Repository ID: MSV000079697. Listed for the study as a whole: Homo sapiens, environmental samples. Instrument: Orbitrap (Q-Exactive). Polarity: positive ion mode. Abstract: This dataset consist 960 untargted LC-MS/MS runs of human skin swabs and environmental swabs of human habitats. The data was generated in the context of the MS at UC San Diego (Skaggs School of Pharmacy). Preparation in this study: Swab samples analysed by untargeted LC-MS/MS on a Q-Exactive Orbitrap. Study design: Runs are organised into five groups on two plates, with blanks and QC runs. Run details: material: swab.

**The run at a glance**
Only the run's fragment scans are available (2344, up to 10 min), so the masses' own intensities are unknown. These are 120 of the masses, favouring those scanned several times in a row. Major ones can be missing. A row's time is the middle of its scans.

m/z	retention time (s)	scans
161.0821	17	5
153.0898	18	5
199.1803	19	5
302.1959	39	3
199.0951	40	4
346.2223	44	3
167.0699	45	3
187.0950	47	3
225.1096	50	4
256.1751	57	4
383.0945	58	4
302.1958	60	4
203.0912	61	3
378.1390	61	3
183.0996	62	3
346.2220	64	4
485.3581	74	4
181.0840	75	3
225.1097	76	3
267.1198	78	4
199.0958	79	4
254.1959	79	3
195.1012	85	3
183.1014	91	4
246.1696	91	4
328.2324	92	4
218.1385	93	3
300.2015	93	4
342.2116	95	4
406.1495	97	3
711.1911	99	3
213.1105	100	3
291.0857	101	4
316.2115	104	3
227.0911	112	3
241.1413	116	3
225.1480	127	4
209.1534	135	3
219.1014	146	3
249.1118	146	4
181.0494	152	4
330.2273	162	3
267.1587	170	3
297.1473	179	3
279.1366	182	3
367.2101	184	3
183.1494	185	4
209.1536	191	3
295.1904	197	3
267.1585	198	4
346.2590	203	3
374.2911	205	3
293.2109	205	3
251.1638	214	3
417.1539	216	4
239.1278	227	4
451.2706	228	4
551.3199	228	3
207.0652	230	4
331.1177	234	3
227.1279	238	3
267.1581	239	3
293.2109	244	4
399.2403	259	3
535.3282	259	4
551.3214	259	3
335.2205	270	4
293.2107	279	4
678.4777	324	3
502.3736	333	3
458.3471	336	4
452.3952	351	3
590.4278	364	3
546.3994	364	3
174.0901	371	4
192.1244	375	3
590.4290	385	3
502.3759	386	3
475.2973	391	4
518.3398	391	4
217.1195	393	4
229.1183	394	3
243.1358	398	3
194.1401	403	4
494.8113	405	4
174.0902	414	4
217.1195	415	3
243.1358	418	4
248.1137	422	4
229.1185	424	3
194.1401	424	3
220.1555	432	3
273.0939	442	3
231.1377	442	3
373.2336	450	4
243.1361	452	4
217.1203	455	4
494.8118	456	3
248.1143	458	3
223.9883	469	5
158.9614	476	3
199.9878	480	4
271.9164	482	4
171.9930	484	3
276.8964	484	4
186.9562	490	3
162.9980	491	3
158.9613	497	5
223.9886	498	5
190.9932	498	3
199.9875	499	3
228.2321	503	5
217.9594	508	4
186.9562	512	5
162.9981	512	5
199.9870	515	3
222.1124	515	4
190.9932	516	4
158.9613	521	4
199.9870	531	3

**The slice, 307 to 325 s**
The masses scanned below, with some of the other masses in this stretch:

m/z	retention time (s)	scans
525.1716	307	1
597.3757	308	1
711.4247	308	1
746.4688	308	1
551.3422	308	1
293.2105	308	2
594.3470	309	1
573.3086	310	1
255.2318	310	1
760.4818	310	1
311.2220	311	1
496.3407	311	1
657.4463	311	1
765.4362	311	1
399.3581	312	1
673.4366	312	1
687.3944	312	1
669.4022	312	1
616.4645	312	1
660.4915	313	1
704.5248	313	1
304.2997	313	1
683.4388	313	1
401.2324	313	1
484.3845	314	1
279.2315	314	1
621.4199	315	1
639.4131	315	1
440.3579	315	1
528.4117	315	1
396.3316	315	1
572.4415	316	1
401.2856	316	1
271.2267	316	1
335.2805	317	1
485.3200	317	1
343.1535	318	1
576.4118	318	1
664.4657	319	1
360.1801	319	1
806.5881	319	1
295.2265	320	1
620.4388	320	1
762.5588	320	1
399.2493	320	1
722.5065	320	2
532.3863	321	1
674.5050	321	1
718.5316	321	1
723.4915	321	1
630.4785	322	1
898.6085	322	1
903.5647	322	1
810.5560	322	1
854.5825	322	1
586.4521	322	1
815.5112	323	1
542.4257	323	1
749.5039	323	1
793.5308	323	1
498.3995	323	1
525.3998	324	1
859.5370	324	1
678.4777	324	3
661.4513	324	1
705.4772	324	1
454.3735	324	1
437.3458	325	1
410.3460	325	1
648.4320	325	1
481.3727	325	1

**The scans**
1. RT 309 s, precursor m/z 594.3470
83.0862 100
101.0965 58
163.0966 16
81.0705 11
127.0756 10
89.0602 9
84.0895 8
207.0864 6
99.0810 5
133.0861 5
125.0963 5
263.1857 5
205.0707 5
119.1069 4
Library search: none. Candidate ion formulas, none certain: C28H52NO12+, score 0.71. Top candidate: [M+NH4]+ of C28H48O12. If C28H52NO12+: fragments: 263.1857 C13H27O5+, 207.0864 C8H15O6+, 205.0707 C8H13O6+, 163.0966 C7H15O4+, 133.0861 C6H13O3+, 127.0756 C7H11O2+, 119.1069 C6H15O2+, 101.0965 C6H13O+, 99.0810 C6H11O+, 89.0602 C4H9O2+, 83.0862 C6H11+, 81.0705 C6H9+.

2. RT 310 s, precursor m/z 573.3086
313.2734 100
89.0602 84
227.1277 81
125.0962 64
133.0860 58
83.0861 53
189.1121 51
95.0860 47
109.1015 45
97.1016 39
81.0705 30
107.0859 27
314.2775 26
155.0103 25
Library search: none. Formula: undetermined. Low-mass fragments fit 133.0860 C6H13O3+, 109.1015 C8H13+, 107.0859 C8H11+, 97.1016 C7H13+, 95.0860 C7H11+, 89.0602 C4H9O2+, 83.0861 C6H11+, 81.0705 C6H9+. Possible markers: 133.0860 (polyethylene glycol unit), 89.0602 (polyethylene glycol unit).

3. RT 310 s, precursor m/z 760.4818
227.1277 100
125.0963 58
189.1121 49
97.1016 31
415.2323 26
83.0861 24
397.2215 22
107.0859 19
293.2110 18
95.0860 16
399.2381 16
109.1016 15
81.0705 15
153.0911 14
Likely formula C39H66O13 ([M+NH4]+, ion C39H70NO13+). (p = 0.87).
Annotated peaks:
- 415.2323 C21H35O8+
- 399.2381 C21H35O7+
- 397.2215 C21H33O7+
- 293.2110 C18H29O3+
- 227.1277 C12H19O4+
- 189.1121 C9H17O4+
- 153.0911 C9H13O2+
- 109.1016 C8H13+
- 107.0859 C8H11+
- 97.1016 C7H13+
- 95.0860 C7H11+
- 83.0861 C6H11+
- 81.0705 C6H9+

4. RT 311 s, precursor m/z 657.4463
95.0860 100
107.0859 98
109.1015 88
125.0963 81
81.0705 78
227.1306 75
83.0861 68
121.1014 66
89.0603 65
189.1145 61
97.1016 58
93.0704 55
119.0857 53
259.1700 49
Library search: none. Formula: undetermined. Low-mass fragments fit 121.1014 C9H13+, 119.0857 C9H11+, 109.1015 C8H13+, 107.0859 C8H11+, 97.1016 C7H13+, 95.0860 C7H11+, 93.0704 C7H9+, 89.0603 C4H9O2+, 83.0861 C6H11+, 81.0705 C6H9+. Possible markers: 89.0603 (polyethylene glycol unit).

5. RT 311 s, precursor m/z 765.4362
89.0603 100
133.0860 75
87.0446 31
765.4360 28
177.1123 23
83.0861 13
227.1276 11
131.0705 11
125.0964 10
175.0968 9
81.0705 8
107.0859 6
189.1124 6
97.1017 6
Appears at about the same time as scan 3, and the two masses fit one molecule, C39H66O13, as [M+NH4]+ there and [M+Na]+ here. That would make the ion C39H66NaO13+.
Annotated peaks:
- 765.4360 C39H66NaO13+ precursor
- 227.1276 C12H19O4+
- 189.1124 C9H17O4+
- 177.1123 C8H17O4+
- 175.0968 C8H15O4+
- 133.0860 C6H13O3+
- 131.0705 C6H11O3+
- 107.0859 C8H11+
- 97.1017 C7H13+
- 89.0603 C4H9O2+
- 87.0446 C4H7O2+
- 83.0861 C6H11+
- 81.0705 C6H9+

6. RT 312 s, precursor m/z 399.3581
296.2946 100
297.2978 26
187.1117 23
[M+H]+ of C23H46N2O3; probably pendecamaine, CCCCCCCCCCCCCCCC(=O)NCCC[N+](C)(C)CC(=O)[O-] or a near isomer. (p = 0.78). Class: Carboxylic acids and derivatives.
Annotated peaks:
- 296.2946 C19H38NO+
- 187.1117 C13H15O+

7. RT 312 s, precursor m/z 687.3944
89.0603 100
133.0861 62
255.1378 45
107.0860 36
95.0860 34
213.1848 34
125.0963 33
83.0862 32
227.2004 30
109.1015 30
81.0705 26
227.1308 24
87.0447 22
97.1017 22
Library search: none. Candidate ion formulas, none certain: C35H59O13+, score 0.79. Top candidate: [M+H]+ of C35H58O13. If C35H59O13+: fragment formulas: 255.1378 C17H19O2+, 227.2004 C14H27O2+, 213.1848 C13H25O2+, 133.0861 C6H13O3+, 109.1015 C8H13+, 107.0860 C8H11+, 97.1017 C7H13+, 95.0860 C7H11+, 89.0603 C4H9O2+, 87.0447 C4H7O2+, 83.0862 C6H11+, 81.0705 C6H9+.

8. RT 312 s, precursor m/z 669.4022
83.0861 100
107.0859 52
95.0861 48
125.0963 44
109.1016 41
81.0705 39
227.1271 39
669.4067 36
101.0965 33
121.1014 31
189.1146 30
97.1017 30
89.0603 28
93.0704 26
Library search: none. Formula: undetermined. Low-mass fragments fit 121.1014 C9H13+, 109.1016 C8H13+, 107.0859 C8H11+, 101.0965 C6H13O+, 97.1017 C7H13+, 95.0861 C7H11+, 93.0704 C7H9+, 89.0603 C4H9O2+, 83.0861 C6H11+, 81.0705 C6H9+. Possible markers: 89.0603 (polyethylene glycol unit).

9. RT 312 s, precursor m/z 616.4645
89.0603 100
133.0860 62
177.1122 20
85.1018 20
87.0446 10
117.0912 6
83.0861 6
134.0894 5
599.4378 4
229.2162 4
[M+NH4]+ of C30H62O11; a weak lead is CCCCCCCCCCOCCOCCOCCOCCOCCOCCOCCOCCOCCOCCO or something close to it. (p = 0.59).
Annotated peaks:
- 599.4378 C30H63O11+
- 229.2162 C14H29O2+
- 177.1122 C8H17O4+
- 133.0860 C6H13O3+
- 117.0912 C6H13O2+
- 89.0603 C4H9O2+
- 87.0446 C4H7O2+
- 85.1018 C6H13+
- 83.0861 C6H11+

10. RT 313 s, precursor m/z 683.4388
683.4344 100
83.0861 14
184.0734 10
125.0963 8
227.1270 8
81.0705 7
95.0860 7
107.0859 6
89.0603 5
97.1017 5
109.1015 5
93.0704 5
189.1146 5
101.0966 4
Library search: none. Formula: undetermined. Low-mass fragments fit 109.1015 C8H13+, 107.0859 C8H11+, 101.0966 C6H13O+, 97.1017 C7H13+, 95.0860 C7H11+, 93.0704 C7H9+, 89.0603 C4H9O2+, 83.0861 C6H11+, 81.0705 C6H9+. Possible markers: 89.0603 (polyethylene glycol unit).

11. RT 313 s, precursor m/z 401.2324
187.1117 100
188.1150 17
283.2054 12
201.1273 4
Likely formula C24H32O5 ([M+H]+, ion C24H33O5+). (p = 0.97).
Ranked candidates for C24H32O5 [M+H]+:
- Abiesadine q, CC(C)c1ccc2c(c1)C(=O)CC1C(C)(COC(=O)CCC(=O)O)CCCC21C, p=0.44
- COC(=O)CC(=O)OCC1(C)CCCC2(C)c3ccc(C(C)C)cc3C(=O)CC12 (in silico), p=0.04
- none of these, p=0.52
Annotated peaks:
- 283.2054 C20H27O+
- 201.1273 C14H17O+
- 187.1117 C13H15O+

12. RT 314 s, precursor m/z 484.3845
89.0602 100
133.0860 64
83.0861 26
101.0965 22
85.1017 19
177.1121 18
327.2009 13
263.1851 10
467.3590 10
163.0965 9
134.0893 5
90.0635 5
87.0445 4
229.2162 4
[M+NH4]+ of C24H50O8; a weak lead is CCCCCCCCCCOCCOCCOCCOCCOCCOCCOCCO or something close to it. (p = 0.50).
Ranked candidates for C24H50O8 [M+NH4]+:
- CCCCCCCCCCOCCOCCOCCOCCOCCOCCOCCO, p=0.36
- none of these, p=0.64
Annotated peaks:
- 467.3590 C24H51O8+
- 327.2009 C14H31O8+
- 263.1851 C13H27O5+
- 229.2162 C14H29O2+
- 177.1121 C8H17O4+
- 163.0965 C7H15O4+
- 133.0860 C6H13O3+
- 101.0965 C6H13O+
- 89.0602 C4H9O2+
- 87.0445 C4H7O2+
- 85.1017 C6H13+
- 83.0861 C6H11+

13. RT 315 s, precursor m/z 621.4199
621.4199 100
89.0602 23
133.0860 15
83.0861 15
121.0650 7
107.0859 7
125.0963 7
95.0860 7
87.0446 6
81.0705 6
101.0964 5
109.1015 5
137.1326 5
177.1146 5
Elutes with scan 9, and together they fit one molecule, C30H62O11, as [M+NH4]+ there and [M+Na]+ here. The ion is then C30H62NaO11+.
Annotated peaks:
- 621.4199 C30H62NaO11+ precursor
- 137.1326 C10H17+
- 133.0860 C6H13O3+
- 121.0650 C8H9O+
- 109.1015 C8H13+
- 107.0859 C8H11+
- 101.0964 C6H13O+
- 95.0860 C7H11+
- 89.0602 C4H9O2+
- 87.0446 C4H7O2+
- 83.0861 C6H11+
- 81.0705 C6H9+

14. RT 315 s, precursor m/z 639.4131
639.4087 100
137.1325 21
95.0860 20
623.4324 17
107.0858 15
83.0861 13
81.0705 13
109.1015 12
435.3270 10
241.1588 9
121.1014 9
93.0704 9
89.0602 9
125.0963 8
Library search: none. Formula: undetermined. Low-mass fragments fit 137.1325 C10H17+, 121.1014 C9H13+, 109.1015 C8H13+, 107.0858 C8H11+, 95.0860 C7H11+, 93.0704 C7H9+, 89.0602 C4H9O2+, 83.0861 C6H11+, 81.0705 C6H9+. Possible markers: 89.0602 (polyethylene glycol unit).

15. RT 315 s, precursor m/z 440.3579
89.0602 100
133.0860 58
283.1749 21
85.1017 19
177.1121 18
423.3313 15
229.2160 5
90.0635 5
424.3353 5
[M+NH4]+ of C22H46O7; a weak lead is CCCCCCCCCCOCCOCCOCCOCCOCCOCCO or something close to it. (p = 0.51).
Ranked candidates for C22H46O7 [M+NH4]+:
- CCCCCCCCCCOCCOCCOCCOCCOCCOCCO, p=0.40
- CC(C)CCCCCCCOCCOCCOCCOCCOCCOCCO, p=0.06
- none of these, p=0.54
Annotated peaks:
- 423.3313 C22H47O7+
- 283.1749 C12H27O7+
- 229.2160 C14H29O2+
- 177.1121 C8H17O4+
- 133.0860 C6H13O3+
- 89.0602 C4H9O2+
- 85.1017 C6H13+

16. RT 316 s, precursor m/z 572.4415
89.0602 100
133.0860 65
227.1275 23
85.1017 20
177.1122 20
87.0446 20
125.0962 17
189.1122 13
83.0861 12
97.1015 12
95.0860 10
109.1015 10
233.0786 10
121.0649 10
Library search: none. Formula: undetermined. Low-mass fragments fit 133.0860 C6H13O3+, 121.0649 C8H9O+, 109.1015 C8H13+, 97.1015 C7H13+, 95.0860 C7H11+, 89.0602 C4H9O2+, 87.0446 C4H7O2+, 85.1017 C6H13+, 83.0861 C6H11+. Possible markers: 133.0860 (polyethylene glycol unit), 89.0602 (polyethylene glycol unit).

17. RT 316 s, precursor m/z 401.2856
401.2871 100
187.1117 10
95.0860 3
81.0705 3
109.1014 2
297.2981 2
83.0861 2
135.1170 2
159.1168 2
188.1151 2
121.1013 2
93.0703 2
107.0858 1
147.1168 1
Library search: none. Formula: undetermined. Low-mass fragments fit 159.1168 C12H15+, 147.1168 C11H15+, 135.1170 C10H15+, 121.1013 C9H13+, 109.1014 C8H13+, 107.0858 C8H11+, 95.0860 C7H11+, 93.0703 C7H9+, 83.0861 C6H11+, 81.0705 C6H9+.

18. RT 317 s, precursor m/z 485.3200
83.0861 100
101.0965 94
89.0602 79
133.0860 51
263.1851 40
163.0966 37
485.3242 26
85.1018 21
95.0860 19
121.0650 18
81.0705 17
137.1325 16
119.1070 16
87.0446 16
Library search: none. Candidate ion formulas, none certain: C25H45N2O7+, score 0.09. Low-mass fragments fit 163.0966 C7H15O4+, 137.1325 C10H17+, 133.0860 C6H13O3+, 121.0650 C8H9O+, 119.1070 C6H15O2+, 101.0965 C6H13O+, 95.0860 C7H11+, 89.0602 C4H9O2+, 87.0446 C4H7O2+, 85.1018 C6H13+, 83.0861 C6H11+, 81.0705 C6H9+. Possible markers: 133.0860 (polyethylene glycol unit), 89.0602 (polyethylene glycol unit).

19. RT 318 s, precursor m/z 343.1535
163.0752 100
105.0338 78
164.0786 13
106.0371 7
[M+H]+ of C20H22O5; best candidate, uncertain: Di(propylene glycol) dibenzoate, CC(COCC(C)OC(=O)c1ccccc1)OC(=O)c1ccccc1. (p = 0.61). Class: Benzene and substituted derivatives.
Ranked candidates for C20H22O5 [M+H]+:
- Di(propylene glycol) dibenzoate, CC(COCC(C)OC(=O)c1ccccc1)OC(=O)c1ccccc1, p=0.61
- 2-(2-benzoyloxypropoxy)propyl benzoate, CC(COC(=O)c1ccccc1)OCC(C)OC(=O)c1ccccc1, p=0.11
- 3-(3-benzoyloxypropoxy)propyl benzoate, O=C(OCCCOCCCOC(=O)c1ccccc1)c1ccccc1, p=0.10
- 2-(1-benzoyloxypropan-2-yloxy)propyl benzoate, CC(COC(=O)c1ccccc1)OC(C)COC(=O)c1ccccc1, p=0.09
- none of these, p=0.09
Annotated peaks:
- 163.0752 C10H11O2+
- 105.0338 C7H5O+

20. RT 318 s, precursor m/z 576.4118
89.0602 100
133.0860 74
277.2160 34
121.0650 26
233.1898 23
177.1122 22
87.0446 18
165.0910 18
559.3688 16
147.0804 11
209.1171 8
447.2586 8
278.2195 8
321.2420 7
[M+NH4]+ of C30H54O9; a weak lead is CCCCCCCCc1ccc(OCCOCCOCCOCCOCCOCCOCCOCCO)cc1 or something close to it. (p = 0.52).
Annotated peaks:
- 447.2586 C22H39O9+
- 277.2160 C18H29O2+
- 233.1898 C16H25O+
- 209.1171 C12H17O3+
- 177.1122 C8H17O4+
- 165.0910 C10H13O2+
- 147.0804 C10H11O+
- 133.0860 C6H13O3+
- 121.0650 C8H9O+
- 89.0602 C4H9O2+
- 87.0446 C4H7O2+

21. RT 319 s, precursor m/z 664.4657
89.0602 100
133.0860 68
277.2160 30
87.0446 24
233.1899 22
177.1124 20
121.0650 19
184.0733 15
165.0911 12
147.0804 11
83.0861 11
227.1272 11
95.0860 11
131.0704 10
Likely formula C34H62O11 ([M+NH4]+, ion C34H66NO11+). (p = 0.79).
Ranked candidates for C34H62O11 [M+NH4]+:
- Oxtoxynol-10, CC(C)(C)CC(C)(C)c1ccc(OCCOCCOCCOCCOCCOCCOCCOCCOCCOCCO)cc1, p=0.28
- CCCCCCCCc1ccc(OCCOCCOCCOCCOCCOCCOCCOCCOCCOCCO)cc1, p=0.10
- none of these, p=0.62
Annotated peaks:
- 277.2160 C18H29O2+
- 233.1899 C16H25O+
- 227.1272 C12H19O4+
- 177.1124 C8H17O4+
- 165.0911 C10H13O2+
- 147.0804 C10H11O+
- 133.0860 C6H13O3+
- 131.0704 C6H11O3+
- 121.0650 C8H9O+
- 95.0860 C7H11+
- 89.0602 C4H9O2+
- 87.0446 C4H7O2+
- 83.0861 C6H11+

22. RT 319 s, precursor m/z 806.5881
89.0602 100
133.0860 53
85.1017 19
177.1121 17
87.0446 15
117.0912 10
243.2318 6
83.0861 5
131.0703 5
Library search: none. Formula: undetermined. Low-mass fragments fit 133.0860 C6H13O3+, 117.0912 C6H13O2+, 89.0602 C4H9O2+, 87.0446 C4H7O2+, 85.1017 C6H13+, 83.0861 C6H11+. Possible markers: 133.0860 (polyethylene glycol unit), 89.0602 (polyethylene glycol unit).

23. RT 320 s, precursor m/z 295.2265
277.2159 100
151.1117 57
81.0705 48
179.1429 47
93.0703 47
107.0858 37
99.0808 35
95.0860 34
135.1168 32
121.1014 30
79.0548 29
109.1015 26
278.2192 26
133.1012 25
Tentatively the lipid FA 18:3;O (C18H30O3, [M+H]+). (p = 0.55).
Annotated peaks:
- 277.2159 C18H29O2+
- 179.1429 C12H19O+
- 151.1117 C10H15O+
- 135.1168 C10H15+
- 133.1012 C10H13+
- 121.1014 C9H13+
- 109.1015 C8H13+
- 107.0858 C8H11+
- 99.0808 C6H11O+
- 95.0860 C7H11+
- 93.0703 C7H9+
- 81.0705 C6H9+
- 79.0548 C6H7+

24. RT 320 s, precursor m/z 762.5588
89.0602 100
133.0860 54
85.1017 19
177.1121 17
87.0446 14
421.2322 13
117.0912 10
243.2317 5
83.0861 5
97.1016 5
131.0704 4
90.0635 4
Tentative composition C37H80NO14+. (p = 0.60). Class: Organooxygen compounds.
Ranked candidates for C37H76O14 [M+NH4]+:
- CCCCCCCCCCOCC(C)OCCOCCOCCOCCOCCOCCOCCOCCOCCOCCOCCOCCO (in silico), p=0.12
- CCCCCCCCCCCOCCOCCOCCOCCOCCOCCOCCOCCOCCOCCOCCOCCOCCO, p=0.03
- none of these, p=0.85
Annotated peaks:
- 243.2317 C15H31O2+
- 177.1121 C8H17O4+
- 133.0860 C6H13O3+
- 131.0704 C6H11O3+
- 117.0912 C6H13O2+
- 97.1016 C7H13+
- 89.0602 C4H9O2+
- 87.0446 C4H7O2+
- 85.1017 C6H13+
- 83.0861 C6H11+

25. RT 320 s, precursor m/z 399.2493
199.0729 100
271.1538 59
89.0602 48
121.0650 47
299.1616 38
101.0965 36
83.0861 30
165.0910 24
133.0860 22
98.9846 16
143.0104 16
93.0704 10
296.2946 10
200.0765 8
[M+H]+ of C18H39O7P; probably Tri(butoxyethyl)phosphate, CCCCOCCOP(=O)(OCCOCCCC)OCCOCCCC or a near isomer. (p = 0.74).
Ranked candidates for C18H39O7P [M+H]+:
- Tri(butoxyethyl)phosphate, CCCCOCCOP(=O)(OCCOCCCC)OCCOCCCC, p=0.50
- none of these, p=0.50
Annotated peaks:
- 299.1616 C12H28O6P+
- 199.0729 C6H16O5P+
- 165.0910 C10H13O2+
- 143.0104 C2H8O5P+
- 133.0860 C6H13O3+
- 121.0650 C8H9O+
- 101.0965 C6H13O+
- 98.9846 H4O4P+
- 93.0704 C7H9+
- 89.0602 C4H9O2+
- 83.0861 C6H11+

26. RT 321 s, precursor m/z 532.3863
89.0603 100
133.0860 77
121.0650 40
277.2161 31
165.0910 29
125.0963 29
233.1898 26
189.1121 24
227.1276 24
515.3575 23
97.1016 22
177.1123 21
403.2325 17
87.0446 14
[M+NH4]+ of C28H50O8; best candidate, uncertain: CC(C)(C)CC(C)(C)c1ccc(OCCOCCOCCOCCOCCOCCOCCO)cc1. (p = 0.68). Class: Benzene and substituted derivatives.
Ranked candidates for C28H50O8 [M+NH4]+:
- CC(C)(C)CC(C)(C)c1ccc(OCCOCCOCCOCCOCCOCCOCCO)cc1, p=0.68
- none of these, p=0.32
Annotated peaks:
- 515.3575 C28H51O8+
- 403.2325 C20H35O8+
- 277.2161 C18H29O2+
- 233.1898 C16H25O+
- 227.1276 C12H19O4+
- 189.1121 C9H17O4+
- 165.0910 C10H13O2+
- 121.0650 C8H9O+
- 97.1016 C7H13+
- 87.0446 C4H7O2+

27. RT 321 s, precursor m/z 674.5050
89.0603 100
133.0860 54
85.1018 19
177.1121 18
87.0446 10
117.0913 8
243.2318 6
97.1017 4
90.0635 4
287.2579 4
[M+NH4]+ of C33H68O12; a weak lead is CCCCCCCCCCCOCCOCCOCCOCCOCCOCCOCCOCCOCCOCCOCCO or something close to it. (p = 0.62).
Annotated peaks:
- 287.2579 C17H35O3+
- 243.2318 C15H31O2+
- 177.1121 C8H17O4+
- 133.0860 C6H13O3+
- 117.0913 C6H13O2+
- 97.1017 C7H13+
- 89.0603 C4H9O2+
- 87.0446 C4H7O2+
- 85.1018 C6H13+

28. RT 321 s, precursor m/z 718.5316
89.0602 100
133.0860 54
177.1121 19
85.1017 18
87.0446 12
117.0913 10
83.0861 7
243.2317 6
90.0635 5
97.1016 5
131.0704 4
[M+NH4]+ of C35H72O13; a weak lead is CCCCCCCCCCCOCCOCCOCCOCCOCCOCCOCCOCCOCCOCCOCCOCCO or something close to it. This scan alone may not settle the call. (p = 0.60).
Annotated peaks:
- 243.2317 C15H31O2+
- 177.1121 C8H17O4+
- 133.0860 C6H13O3+
- 131.0704 C6H11O3+
- 117.0913 C6H13O2+
- 97.1016 C7H13+
- 89.0602 C4H9O2+
- 87.0446 C4H7O2+
- 85.1017 C6H13+
- 83.0861 C6H11+

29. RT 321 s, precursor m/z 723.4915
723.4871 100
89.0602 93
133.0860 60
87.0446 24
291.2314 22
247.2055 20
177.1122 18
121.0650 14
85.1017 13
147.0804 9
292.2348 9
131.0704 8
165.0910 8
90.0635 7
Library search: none. Formula: undetermined. Low-mass fragments fit 133.0860 C6H13O3+, 131.0704 C6H11O3+, 121.0650 C8H9O+, 89.0602 C4H9O2+, 87.0446 C4H7O2+, 85.1017 C6H13+. Possible markers: 133.0860 (polyethylene glycol unit), 89.0602 (polyethylene glycol unit).

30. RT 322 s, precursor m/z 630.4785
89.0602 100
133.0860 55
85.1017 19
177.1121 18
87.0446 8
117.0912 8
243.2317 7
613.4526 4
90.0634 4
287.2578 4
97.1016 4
[M+NH4]+ of C31H64O11; a weak lead is CCCCCCCCCCCOCCOCCOCCOCCOCCOCCOCCOCCOCCOCCO or something close to it. (p = 0.58). Class: Organooxygen compounds.
Annotated peaks:
- 613.4526 C31H65O11+
- 287.2578 C17H35O3+
- 243.2317 C15H31O2+
- 177.1121 C8H17O4+
- 133.0860 C6H13O3+
- 117.0912 C6H13O2+
- 97.1016 C7H13+
- 89.0602 C4H9O2+
- 87.0446 C4H7O2+
- 85.1017 C6H13+

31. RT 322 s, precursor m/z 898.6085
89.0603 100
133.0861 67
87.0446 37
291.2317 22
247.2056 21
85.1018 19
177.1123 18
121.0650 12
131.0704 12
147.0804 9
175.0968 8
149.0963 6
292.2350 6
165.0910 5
[M+NH4]+ of C45H84O16; a weak lead is CCCCCCCCCc1ccc(OCCOCCOCCOCCOCCOCCOCCOCCOCCOCCOCCOCCOCCOCCOCCO)cc1 or something close to it. (p = 0.52).
Ranked candidates for C45H84O16 [M+NH4]+:
- CCCCCCCCCc1ccc(OCCOCCOCCOCCOCCOCCOCCOCCOCCOCCOCCOCCOCCOCCOCCO)cc1, p=0.39
- CCC(C)CCC(CC)c1ccc(OCCOCCOCCOCCOCCOCCOCCOCCOCCOCCOCCOCCOCCOCCOCCO)cc1, p=0.04
- none of these, p=0.57
Annotated peaks:
- 291.2317 C19H31O2+
- 247.2056 C17H27O+
- 177.1123 C8H17O4+
- 175.0968 C8H15O4+
- 165.0910 C10H13O2+
- 149.0963 C10H13O+
- 147.0804 C10H11O+
- 133.0861 C6H13O3+
- 131.0704 C6H11O3+
- 121.0650 C8H9O+
- 89.0603 C4H9O2+
- 87.0446 C4H7O2+
- 85.1018 C6H13+

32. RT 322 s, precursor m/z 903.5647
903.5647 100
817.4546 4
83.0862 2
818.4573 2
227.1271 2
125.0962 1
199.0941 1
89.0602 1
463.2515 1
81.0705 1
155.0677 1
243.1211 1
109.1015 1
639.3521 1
Appears at about the same time as scan 31, and the two masses fit one molecule, C45H84O16, as [M+NH4]+ there and [M+Na]+ here. So this ion is probably C45H84NaO16+.

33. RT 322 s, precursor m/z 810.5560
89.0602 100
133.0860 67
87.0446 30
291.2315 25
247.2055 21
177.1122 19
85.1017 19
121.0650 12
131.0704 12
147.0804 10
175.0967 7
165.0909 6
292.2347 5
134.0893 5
[M+NH4]+ of C41H76O14; a weak lead is CCCCCCCCCc1ccc(OCCOCCOCCOCCOCCOCCOCCOCCOCCOCCOCCOCCOCCO)cc1 or something close to it. (p = 0.52). Class: Phenol ethers.
Ranked candidates for C41H76O14 [M+NH4]+:
- CCCCCCCCCc1ccc(OCCOCCOCCOCCOCCOCCOCCOCCOCCOCCOCCOCCOCCO)cc1, p=0.23
- CCCCCCC(C)(C)c1ccc(OCCOCCOCCOCCOCCOCCOCCOCCOCCOCCOCCOCCOCCO)cc1, p=0.05
- CCC(C)CCC(CC)c1ccc(OCCOCCOCCOCCOCCOCCOCCOCCOCCOCCOCCOCCOCCO)cc1, p=0.05
- CCCCCC(C)(CC)c1ccc(OCCOCCOCCOCCOCCOCCOCCOCCOCCOCCOCCOCCOCCO)cc1, p=0.03
- none of these, p=0.64
Annotated peaks:
- 291.2315 C19H31O2+
- 247.2055 C17H27O+
- 177.1122 C8H17O4+
- 175.0967 C8H15O4+
- 165.0909 C10H13O2+
- 147.0804 C10H11O+
- 133.0860 C6H13O3+
- 131.0704 C6H11O3+
- 121.0650 C8H9O+
- 89.0602 C4H9O2+
- 87.0446 C4H7O2+
- 85.1017 C6H13+

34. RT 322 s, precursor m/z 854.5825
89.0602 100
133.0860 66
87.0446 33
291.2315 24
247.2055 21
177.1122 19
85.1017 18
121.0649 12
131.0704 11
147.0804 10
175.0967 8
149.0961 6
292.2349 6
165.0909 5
[M+NH4]+ of C43H80O15; a weak lead is CCCCCCCCCc1ccc(OCCOCCOCCOCCOCCOCCOCCOCCOCCOCCOCCOCCOCCOCCO)cc1 or something close to it. (p = 0.52). Class: Phenol ethers.
Ranked candidates for C43H80O15 [M+NH4]+:
- CCCCCCCCCc1ccc(OCCOCCOCCOCCOCCOCCOCCOCCOCCOCCOCCOCCOCCOCCO)cc1, p=0.33
- CCC(C)CCC(CC)c1ccc(OCCOCCOCCOCCOCCOCCOCCOCCOCCOCCOCCOCCOCCOCCO)cc1, p=0.06
- CCCCCCC(C)(C)c1ccc(OCCOCCOCCOCCOCCOCCOCCOCCOCCOCCOCCOCCOCCOCCO)cc1, p=0.04
- none of these, p=0.57
Annotated peaks:
- 291.2315 C19H31O2+
- 247.2055 C17H27O+
- 177.1122 C8H17O4+
- 175.0967 C8H15O4+
- 165.0909 C10H13O2+
- 149.0961 C10H13O+
- 147.0804 C10H11O+
- 133.0860 C6H13O3+
- 131.0704 C6H11O3+
- 121.0649 C8H9O+
- 89.0602 C4H9O2+
- 87.0446 C4H7O2+
- 85.1017 C6H13+

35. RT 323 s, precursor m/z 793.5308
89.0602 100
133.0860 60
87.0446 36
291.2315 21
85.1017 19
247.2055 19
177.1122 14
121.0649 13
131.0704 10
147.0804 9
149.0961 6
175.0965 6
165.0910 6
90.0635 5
Comes out with scan 33, and together they fit one molecule, C41H76O14, as [M+NH4]+ there and [M+H]+ here. [M+H]+ of C41H76O14; a weak lead is CCCCCCCCCc1ccc(OCCOCCOCCOCCOCCOCCOCCOCCOCCOCCOCCOCCOCCO)cc1 or something close to it. (p = 0.52).
Ranked candidates for C41H76O14 [M+H]+:
- CCCCCCCCCc1ccc(OCCOCCOCCOCCOCCOCCOCCOCCOCCOCCOCCOCCOCCO)cc1, p=0.31
- CCC(C)CCC(CC)c1ccc(OCCOCCOCCOCCOCCOCCOCCOCCOCCOCCOCCOCCOCCO)cc1, p=0.05
- CCCCCCC(C)(C)c1ccc(OCCOCCOCCOCCOCCOCCOCCOCCOCCOCCOCCOCCOCCO)cc1, p=0.03
- none of these, p=0.61
Annotated peaks:
- 291.2315 C19H31O2+
- 247.2055 C17H27O+
- 177.1122 C8H17O4+
- 175.0965 C8H15O4+
- 165.0910 C10H13O2+
- 149.0961 C10H13O+
- 147.0804 C10H11O+
- 133.0860 C6H13O3+
- 131.0704 C6H11O3+
- 121.0649 C8H9O+
- 89.0602 C4H9O2+
- 87.0446 C4H7O2+
- 85.1017 C6H13+

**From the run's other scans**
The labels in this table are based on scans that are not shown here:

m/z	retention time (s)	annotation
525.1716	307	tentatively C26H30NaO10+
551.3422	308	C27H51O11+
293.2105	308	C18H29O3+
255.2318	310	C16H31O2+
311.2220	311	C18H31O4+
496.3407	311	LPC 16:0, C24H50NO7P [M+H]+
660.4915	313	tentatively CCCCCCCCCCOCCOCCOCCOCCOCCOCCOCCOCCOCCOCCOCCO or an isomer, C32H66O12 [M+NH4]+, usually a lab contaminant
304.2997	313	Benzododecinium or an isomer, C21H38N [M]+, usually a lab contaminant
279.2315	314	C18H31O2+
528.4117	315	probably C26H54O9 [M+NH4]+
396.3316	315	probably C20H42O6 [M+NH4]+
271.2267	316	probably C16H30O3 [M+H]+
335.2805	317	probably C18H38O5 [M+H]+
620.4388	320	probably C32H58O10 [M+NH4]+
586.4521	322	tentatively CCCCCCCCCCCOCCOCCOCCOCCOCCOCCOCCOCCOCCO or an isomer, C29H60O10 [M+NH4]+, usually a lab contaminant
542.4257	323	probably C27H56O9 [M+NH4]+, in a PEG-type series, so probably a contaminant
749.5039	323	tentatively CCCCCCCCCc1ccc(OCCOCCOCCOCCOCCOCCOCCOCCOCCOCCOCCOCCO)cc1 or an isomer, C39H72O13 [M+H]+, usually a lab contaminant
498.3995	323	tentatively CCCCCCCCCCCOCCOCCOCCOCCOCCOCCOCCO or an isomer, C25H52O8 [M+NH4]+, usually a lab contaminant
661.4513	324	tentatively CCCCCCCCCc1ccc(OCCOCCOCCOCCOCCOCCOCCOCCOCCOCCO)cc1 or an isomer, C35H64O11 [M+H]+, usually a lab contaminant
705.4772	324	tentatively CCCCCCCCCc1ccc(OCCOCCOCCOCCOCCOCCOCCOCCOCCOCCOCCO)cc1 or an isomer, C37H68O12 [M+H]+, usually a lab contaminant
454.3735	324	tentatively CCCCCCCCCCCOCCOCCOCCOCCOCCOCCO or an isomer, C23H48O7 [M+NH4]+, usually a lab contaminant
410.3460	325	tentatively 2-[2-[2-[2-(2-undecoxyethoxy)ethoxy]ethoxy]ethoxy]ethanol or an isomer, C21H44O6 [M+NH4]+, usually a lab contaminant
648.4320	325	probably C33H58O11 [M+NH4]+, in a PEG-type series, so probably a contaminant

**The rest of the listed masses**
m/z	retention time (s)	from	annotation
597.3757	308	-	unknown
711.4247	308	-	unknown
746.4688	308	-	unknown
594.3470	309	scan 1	unknown
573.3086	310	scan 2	unknown
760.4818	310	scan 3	probably C39H66O13 [M+NH4]+
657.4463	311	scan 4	unknown
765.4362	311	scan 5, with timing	probably [M+Na]+ of the molecule that gives 760.4818 (C39H66O13)
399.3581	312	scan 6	likely pendecamaine or an isomer, C23H46N2O3 [M+H]+, usually a lab contaminant
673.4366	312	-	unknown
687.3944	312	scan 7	unknown
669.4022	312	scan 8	unknown
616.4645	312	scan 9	tentatively CCCCCCCCCCOCCOCCOCCOCCOCCOCCOCCOCCOCCOCCO or an isomer, C30H62O11 [M+NH4]+, usually a lab contaminant
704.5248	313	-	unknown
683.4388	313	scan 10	unknown
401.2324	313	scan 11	probably C24H32O5 [M+H]+
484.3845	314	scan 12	tentatively CCCCCCCCCCOCCOCCOCCOCCOCCOCCOCCO or an isomer, C24H50O8 [M+NH4]+, usually a lab contaminant
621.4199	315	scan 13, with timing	probably [M+Na]+ of the molecule that gives 616.4645 (tentatively CCCCCCCCCCOCCOCCOCCOCCOCCOCCOCCOCCOCCOCCO or an isomer), usually a lab contaminant
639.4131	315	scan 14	unknown
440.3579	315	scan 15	tentatively CCCCCCCCCCOCCOCCOCCOCCOCCOCCO or an isomer, C22H46O7 [M+NH4]+, usually a lab contaminant
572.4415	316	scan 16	unknown
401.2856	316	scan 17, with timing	probably [M+Na]+ of the molecule that gives 396.3316 (C20H42O6)
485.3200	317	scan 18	unknown
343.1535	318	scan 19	tentatively Di(propylene glycol) dibenzoate, C20H22O5 [M+H]+, usually a lab contaminant
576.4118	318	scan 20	tentatively CCCCCCCCc1ccc(OCCOCCOCCOCCOCCOCCOCCOCCO)cc1 or an isomer, C30H54O9 [M+NH4]+, usually a lab contaminant
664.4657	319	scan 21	probably C34H62O11 [M+NH4]+
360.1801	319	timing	probably [M+NH4]+ of the molecule that gives 343.1535 (tentatively Di(propylene glycol) dibenzoate), usually a lab contaminant
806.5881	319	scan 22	unknown
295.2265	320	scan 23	tentatively FA 18:3;O, C18H30O3 [M+H]+
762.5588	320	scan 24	tentatively C37H80NO14+, in a PEG-type series, so probably a contaminant
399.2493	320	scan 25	likely Tri(butoxyethyl)phosphate or an isomer, C18H39O7P [M+H]+, usually a lab contaminant
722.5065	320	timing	probably [M+NH4]+ of the molecule that gives 705.4772 (C37H68O12), usually a lab contaminant
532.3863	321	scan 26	tentatively CC(C)(C)CC(C)(C)c1ccc(OCCOCCOCCOCCOCCOCCOCCO)cc1, C28H50O8 [M+NH4]+, usually a lab contaminant
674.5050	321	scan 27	tentatively CCCCCCCCCCCOCCOCCOCCOCCOCCOCCOCCOCCOCCOCCOCCO or an isomer, C33H68O12 [M+NH4]+, usually a lab contaminant
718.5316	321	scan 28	tentatively CCCCCCCCCCCOCCOCCOCCOCCOCCOCCOCCOCCOCCOCCOCCOCCO or an isomer, C35H72O13 [M+NH4]+, usually a lab contaminant
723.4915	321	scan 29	unknown
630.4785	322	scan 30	tentatively CCCCCCCCCCCOCCOCCOCCOCCOCCOCCOCCOCCOCCOCCO or an isomer, C31H64O11 [M+NH4]+, usually a lab contaminant
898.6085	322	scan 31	tentatively CCCCCCCCCc1ccc(OCCOCCOCCOCCOCCOCCOCCOCCOCCOCCOCCOCCOCCOCCOCCO)cc1 or an isomer, C45H84O16 [M+NH4]+, usually a lab contaminant
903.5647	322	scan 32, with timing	probably [M+Na]+ of the molecule that gives 898.6085 (C45H84O16), usually a lab contaminant
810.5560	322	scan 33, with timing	probably [M+NH4]+ of the molecule that gives 793.5308 (C41H76O14), usually a lab contaminant
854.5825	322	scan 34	tentatively CCCCCCCCCc1ccc(OCCOCCOCCOCCOCCOCCOCCOCCOCCOCCOCCOCCOCCOCCO)cc1 or an isomer, C43H80O15 [M+NH4]+, usually a lab contaminant
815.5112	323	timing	probably [M+Na]+ of the molecule that gives 793.5308 (C41H76O14), usually a lab contaminant
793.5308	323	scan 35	tentatively CCCCCCCCCc1ccc(OCCOCCOCCOCCOCCOCCOCCOCCOCCOCCOCCOCCOCCO)cc1 or an isomer, C41H76O14 [M+H]+, usually a lab contaminant
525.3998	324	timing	probably [M+H]+ of the molecule that gives 542.4257 (C27H56O9), in a PEG-type series, so probably a contaminant
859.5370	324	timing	probably [M+Na]+ of the molecule that gives 854.5825 (C43H80O15), usually a lab contaminant
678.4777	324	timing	probably [M+NH4]+ of the molecule that gives 661.4513 (C35H64O11), usually a lab contaminant
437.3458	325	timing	probably [M+H]+ of the molecule that gives 454.3735 (tentatively CCCCCCCCCCCOCCOCCOCCOCCOCCOCCO or an isomer), usually a lab contaminant
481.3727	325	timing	probably [M+H]+ of the molecule that gives 498.3995 (tentatively CCCCCCCCCCCOCCOCCOCCOCCOCCOCCOCCO or an isomer), usually a lab contaminant

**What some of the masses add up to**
- At 310 s, 2 masses probably come from one molecule, C39H66O13: 760.4818 [M+NH4]+ and 765.4362 [M+Na]+.
- At 312 s, 2 masses probably come from one molecule, tentatively CCCCCCCCCCOCCOCCOCCOCCOCCOCCOCCOCCOCCOCCO or an isomer (C30H62O11), usually a lab contaminant: 616.4645 [M+NH4]+ and 621.4199 [M+Na]+.
- At 315 s, 2 masses probably come from one molecule, C20H42O6: 396.3316 [M+NH4]+ and 401.2856 [M+Na]+.
- At 318 s, 2 masses probably come from one molecule, tentatively Di(propylene glycol) dibenzoate (C20H22O5), usually a lab contaminant: 343.1535 [M+H]+ and 360.1801 [M+NH4]+.
- At 322 s, 2 masses probably come from one molecule, tentatively CCCCCCCCCc1ccc(OCCOCCOCCOCCOCCOCCOCCOCCOCCOCCOCCOCCOCCOCCOCCO)cc1 or an isomer (C45H84O16), usually a lab contaminant: 898.6085 [M+NH4]+ and 903.5647 [M+Na]+.
- At 322 s, 2 masses probably come from one molecule, tentatively CCCCCCCCCc1ccc(OCCOCCOCCOCCOCCOCCOCCOCCOCCOCCOCCOCCOCCOCCO)cc1 or an isomer (C43H80O15), usually a lab contaminant: 854.5825 [M+NH4]+ and 859.5370 [M+Na]+.
- At 323 s, 2 masses probably come from one molecule, C27H56O9, in a PEG-type series, so probably a contaminant: 542.4257 [M+NH4]+ and 525.3998 [M+H]+.
- At 323 s, 3 masses probably come from one molecule, tentatively CCCCCCCCCc1ccc(OCCOCCOCCOCCOCCOCCOCCOCCOCCOCCOCCOCCOCCO)cc1 or an isomer (C41H76O14), usually a lab contaminant: 793.5308 [M+H]+, 815.5112 [M+Na]+ and 810.5560 [M+NH4]+.
- At 323 s, 2 masses probably come from one molecule, tentatively CCCCCCCCCCCOCCOCCOCCOCCOCCOCCOCCO or an isomer (C25H52O8), usually a lab contaminant: 498.3995 [M+NH4]+ and 481.3727 [M+H]+.
- At 324 s, 2 masses probably come from one molecule, tentatively CCCCCCCCCc1ccc(OCCOCCOCCOCCOCCOCCOCCOCCOCCOCCO)cc1 or an isomer (C35H64O11), usually a lab contaminant: 661.4513 [M+H]+ and 678.4777 [M+NH4]+.
- At 324 s, 2 masses probably come from one molecule, tentatively CCCCCCCCCc1ccc(OCCOCCOCCOCCOCCOCCOCCOCCOCCOCCOCCO)cc1 or an isomer (C37H68O12), usually a lab contaminant: 705.4772 [M+H]+ and 722.5065 [M+NH4]+.
- At 324 s, 2 masses probably come from one molecule, tentatively CCCCCCCCCCCOCCOCCOCCOCCOCCOCCO or an isomer (C23H48O7), usually a lab contaminant: 454.3735 [M+NH4]+ and 437.3458 [M+H]+.